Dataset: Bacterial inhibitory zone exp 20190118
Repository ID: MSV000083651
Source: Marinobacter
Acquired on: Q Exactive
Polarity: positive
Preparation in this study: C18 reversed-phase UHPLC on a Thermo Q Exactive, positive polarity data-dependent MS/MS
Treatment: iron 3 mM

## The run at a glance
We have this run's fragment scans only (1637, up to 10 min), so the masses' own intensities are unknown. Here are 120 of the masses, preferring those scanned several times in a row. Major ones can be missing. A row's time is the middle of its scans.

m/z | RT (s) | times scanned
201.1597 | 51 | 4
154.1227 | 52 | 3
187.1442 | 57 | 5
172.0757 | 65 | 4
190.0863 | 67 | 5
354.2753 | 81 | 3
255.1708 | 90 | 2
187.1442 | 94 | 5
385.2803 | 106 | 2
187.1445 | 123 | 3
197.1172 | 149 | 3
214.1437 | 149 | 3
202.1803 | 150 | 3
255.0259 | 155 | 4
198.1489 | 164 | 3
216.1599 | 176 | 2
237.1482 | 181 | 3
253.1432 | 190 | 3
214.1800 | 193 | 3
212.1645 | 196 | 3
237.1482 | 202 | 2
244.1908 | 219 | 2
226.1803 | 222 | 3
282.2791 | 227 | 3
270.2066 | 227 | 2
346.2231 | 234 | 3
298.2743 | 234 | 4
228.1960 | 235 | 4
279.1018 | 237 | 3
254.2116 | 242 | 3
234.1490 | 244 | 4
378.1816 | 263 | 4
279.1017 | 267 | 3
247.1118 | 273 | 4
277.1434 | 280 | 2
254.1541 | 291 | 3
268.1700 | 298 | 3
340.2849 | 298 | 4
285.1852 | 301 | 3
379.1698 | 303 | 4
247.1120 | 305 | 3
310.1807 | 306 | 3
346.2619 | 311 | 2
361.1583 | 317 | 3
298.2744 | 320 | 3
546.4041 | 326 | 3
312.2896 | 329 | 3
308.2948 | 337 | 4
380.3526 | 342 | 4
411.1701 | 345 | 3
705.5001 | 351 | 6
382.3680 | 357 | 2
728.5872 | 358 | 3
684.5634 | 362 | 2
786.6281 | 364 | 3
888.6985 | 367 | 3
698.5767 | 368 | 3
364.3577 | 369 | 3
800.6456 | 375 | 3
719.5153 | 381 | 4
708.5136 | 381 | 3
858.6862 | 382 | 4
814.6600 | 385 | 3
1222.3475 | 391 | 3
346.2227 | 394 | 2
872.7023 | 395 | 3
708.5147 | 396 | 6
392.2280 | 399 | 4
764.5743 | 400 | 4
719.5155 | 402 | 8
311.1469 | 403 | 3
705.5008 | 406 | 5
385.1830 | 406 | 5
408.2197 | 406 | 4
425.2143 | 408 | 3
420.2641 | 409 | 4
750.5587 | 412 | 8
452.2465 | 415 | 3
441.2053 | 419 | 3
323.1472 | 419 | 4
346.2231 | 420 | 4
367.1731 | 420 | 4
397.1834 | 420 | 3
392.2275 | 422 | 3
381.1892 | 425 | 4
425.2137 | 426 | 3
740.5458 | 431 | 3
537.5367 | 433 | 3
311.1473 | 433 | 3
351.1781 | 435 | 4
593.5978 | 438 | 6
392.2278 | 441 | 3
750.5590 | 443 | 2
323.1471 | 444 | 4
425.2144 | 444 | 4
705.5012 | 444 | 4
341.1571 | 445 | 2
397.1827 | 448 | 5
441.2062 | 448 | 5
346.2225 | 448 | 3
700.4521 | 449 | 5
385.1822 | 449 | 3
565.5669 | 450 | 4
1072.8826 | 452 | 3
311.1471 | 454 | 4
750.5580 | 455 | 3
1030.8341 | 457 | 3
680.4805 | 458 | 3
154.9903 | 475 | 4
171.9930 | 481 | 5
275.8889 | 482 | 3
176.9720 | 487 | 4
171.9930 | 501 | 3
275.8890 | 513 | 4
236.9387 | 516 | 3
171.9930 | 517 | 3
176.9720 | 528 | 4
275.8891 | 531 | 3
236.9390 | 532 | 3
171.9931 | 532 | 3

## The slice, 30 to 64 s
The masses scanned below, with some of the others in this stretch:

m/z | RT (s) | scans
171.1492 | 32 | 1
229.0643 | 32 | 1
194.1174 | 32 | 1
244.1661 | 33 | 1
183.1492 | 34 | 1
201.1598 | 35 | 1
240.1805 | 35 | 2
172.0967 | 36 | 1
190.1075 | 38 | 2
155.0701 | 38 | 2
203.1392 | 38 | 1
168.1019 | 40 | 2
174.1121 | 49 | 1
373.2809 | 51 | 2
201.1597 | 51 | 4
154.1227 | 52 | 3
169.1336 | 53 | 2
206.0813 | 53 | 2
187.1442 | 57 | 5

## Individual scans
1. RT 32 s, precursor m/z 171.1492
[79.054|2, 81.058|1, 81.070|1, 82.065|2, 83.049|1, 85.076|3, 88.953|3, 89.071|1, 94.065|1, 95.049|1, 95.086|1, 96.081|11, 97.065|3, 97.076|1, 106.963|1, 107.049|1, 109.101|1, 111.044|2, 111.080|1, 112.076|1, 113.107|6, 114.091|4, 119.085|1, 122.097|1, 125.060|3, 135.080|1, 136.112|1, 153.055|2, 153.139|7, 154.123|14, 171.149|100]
C9H19N2O+; most likely C9H18N2O as [M+H]+. No structure assigned.

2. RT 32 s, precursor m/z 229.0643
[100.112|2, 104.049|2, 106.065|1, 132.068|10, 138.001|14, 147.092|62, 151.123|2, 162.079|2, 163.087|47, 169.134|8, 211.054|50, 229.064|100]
Assigned product ions: 211.054 C9H11N2O2S+, 163.087 C9H11N2O+, 147.092 C9H11N2+, 138.001 C6H4NOS+. C9H13N2O3S+; most likely C9H12N2O3S as [M+H]+. No structure assigned.

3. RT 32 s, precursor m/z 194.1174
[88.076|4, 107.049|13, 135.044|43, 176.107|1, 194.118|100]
The ion is C11H16NO2+.

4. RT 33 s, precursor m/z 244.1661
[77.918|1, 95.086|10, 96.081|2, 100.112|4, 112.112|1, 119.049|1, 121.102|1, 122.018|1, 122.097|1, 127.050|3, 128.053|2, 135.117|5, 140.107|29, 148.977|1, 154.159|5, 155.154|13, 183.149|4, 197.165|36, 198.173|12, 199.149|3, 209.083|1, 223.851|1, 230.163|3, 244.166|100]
Candidate ion formulas, none certain: C11H22N3O3+, score 0.17. By mass alone: 155.154 C9H19N2+, 154.159 C10H20N+, 135.117 C10H15+, 100.112 C6H14N+, 95.086 C7H11+.

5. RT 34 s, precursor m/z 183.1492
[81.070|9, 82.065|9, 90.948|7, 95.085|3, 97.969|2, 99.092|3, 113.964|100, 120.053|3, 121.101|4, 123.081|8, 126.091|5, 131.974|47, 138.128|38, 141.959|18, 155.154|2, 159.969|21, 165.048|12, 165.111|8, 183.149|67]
The ion is C10H19N2O+. Another ion of the same compound would help confirm this. Much of the strong signal is not assigned to this ion.

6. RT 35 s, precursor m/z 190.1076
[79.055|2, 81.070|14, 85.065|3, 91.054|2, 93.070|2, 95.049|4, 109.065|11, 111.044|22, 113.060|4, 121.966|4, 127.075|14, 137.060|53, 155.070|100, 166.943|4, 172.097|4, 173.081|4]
Fragment formulas: 155.070 C8H11O3+, 137.060 C8H9O2+. The ion is C8H16NO4+.

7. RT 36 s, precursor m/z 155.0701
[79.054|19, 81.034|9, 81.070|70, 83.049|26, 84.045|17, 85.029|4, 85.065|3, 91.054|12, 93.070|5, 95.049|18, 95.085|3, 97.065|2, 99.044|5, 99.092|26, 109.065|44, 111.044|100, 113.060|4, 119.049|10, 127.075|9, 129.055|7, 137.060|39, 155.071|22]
The ion is C8H11O3+.

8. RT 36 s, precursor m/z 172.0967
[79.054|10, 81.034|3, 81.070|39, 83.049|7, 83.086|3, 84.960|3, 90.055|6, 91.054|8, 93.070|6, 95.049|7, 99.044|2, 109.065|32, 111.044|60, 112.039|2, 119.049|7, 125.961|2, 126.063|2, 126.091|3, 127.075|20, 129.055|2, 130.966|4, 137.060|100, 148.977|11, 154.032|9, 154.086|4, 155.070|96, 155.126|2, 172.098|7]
The ion is C8H14NO3+.

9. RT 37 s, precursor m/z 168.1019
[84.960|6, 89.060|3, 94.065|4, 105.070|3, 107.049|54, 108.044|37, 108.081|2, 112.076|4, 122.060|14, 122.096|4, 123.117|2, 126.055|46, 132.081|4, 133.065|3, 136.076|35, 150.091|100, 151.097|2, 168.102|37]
Fragments: 150.091 C9H12NO+, 126.055 C6H8NO2+, 108.044 C6H6NO+, 107.049 C7H7O+. C9H14NO2+; most likely C9H13NO2 as [M+H]+. No structure assigned.

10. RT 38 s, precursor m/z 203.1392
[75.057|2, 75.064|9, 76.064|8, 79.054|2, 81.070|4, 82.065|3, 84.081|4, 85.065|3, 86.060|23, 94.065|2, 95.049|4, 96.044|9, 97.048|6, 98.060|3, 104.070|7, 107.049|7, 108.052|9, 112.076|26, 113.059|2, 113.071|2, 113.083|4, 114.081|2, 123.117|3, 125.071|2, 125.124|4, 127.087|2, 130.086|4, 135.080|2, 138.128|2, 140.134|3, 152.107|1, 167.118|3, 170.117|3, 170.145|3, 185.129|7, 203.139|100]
Assigned product ions: 112.076 C6H10NO+, 96.044 C5H6NO+, 86.060 C4H8NO+. The ion is C9H19N2O3+.

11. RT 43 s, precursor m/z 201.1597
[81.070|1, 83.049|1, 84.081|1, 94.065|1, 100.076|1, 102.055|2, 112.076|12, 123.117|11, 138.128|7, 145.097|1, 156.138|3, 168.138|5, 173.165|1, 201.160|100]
The ion is C10H21N2O2+.

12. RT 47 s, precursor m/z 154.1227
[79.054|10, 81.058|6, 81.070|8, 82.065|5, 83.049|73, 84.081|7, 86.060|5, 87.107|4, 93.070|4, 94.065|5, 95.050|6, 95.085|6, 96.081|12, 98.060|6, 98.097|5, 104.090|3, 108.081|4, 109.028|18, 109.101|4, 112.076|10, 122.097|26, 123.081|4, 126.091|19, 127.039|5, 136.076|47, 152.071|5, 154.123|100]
Fragments: 126.091 C7H12NO+, 122.097 C8H12N+, 112.076 C6H10NO+, 96.081 C6H10N+, 83.049 C5H7O+, 79.054 C6H7+. C9H16NO+; most likely C9H15NO as [M+H]+. No structure assigned.

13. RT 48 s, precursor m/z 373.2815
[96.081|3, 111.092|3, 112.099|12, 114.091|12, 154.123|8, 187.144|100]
The ion is C18H37N4O4+.

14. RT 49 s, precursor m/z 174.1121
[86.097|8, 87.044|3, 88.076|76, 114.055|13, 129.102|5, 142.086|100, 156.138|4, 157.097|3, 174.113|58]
C8H16NO3+; most likely C8H15NO3 as [M+H]+. No structure assigned.
Chance of each structure for C8H15NO3 [M+H]+:
- 3-methoxy-1-morpholin-4-ylpropan-1-one, COCCC(=O)N1CCOCC1: 45%
- none of these: 55%

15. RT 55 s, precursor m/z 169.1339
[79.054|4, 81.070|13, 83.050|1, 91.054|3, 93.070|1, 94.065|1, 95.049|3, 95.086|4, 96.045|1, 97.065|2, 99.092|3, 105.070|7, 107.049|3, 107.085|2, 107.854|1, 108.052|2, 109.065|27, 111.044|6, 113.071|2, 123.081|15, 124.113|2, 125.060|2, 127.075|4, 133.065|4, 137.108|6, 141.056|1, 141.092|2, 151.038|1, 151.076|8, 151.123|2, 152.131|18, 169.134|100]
Assigned ions: 137.108 C8H13N2+, 109.065 C7H9O+, 105.070 C8H9+, 95.086 C7H11+, 81.070 C6H9+, 79.054 C6H7+. C9H17N2O+; most likely C9H16N2O as [M+H]+. No structure assigned.

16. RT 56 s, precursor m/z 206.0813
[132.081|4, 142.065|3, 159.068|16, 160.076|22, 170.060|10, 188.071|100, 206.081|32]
C11H12NO3+; most likely C11H11NO3 as [M+H]+. No structure assigned.

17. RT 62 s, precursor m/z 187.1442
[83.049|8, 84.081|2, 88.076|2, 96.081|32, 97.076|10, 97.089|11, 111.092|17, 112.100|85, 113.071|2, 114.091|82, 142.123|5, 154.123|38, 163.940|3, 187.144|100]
C9H19N2O2+; most likely C9H18N2O2 as [M+H]+. No structure assigned.

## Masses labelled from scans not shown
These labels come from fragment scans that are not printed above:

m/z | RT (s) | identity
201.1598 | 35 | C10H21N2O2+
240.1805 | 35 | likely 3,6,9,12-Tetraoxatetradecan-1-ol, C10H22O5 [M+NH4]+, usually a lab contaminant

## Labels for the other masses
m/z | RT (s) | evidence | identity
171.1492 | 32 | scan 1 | probably C9H18N2O [M+H]+
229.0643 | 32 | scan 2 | probably C9H12N2O3S [M+H]+
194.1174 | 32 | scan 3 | C11H16NO2+
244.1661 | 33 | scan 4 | unassigned
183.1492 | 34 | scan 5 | probably C10H19N2O+ (the spectrum may be mixed)
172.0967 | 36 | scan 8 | C8H14NO3+
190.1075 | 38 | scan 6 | C8H16NO4+
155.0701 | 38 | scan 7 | C8H11O3+
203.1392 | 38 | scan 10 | C9H19N2O3+
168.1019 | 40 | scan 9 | probably C9H13NO2 [M+H]+
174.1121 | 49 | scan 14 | probably C8H15NO3 [M+H]+
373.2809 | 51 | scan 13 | C18H37N4O4+
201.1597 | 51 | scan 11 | C10H21N2O2+
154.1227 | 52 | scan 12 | probably C9H15NO [M+H]+
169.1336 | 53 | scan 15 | probably C9H16N2O [M+H]+
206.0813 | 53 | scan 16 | probably C11H11NO3 [M+H]+
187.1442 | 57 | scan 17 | probably C9H18N2O2 [M+H]+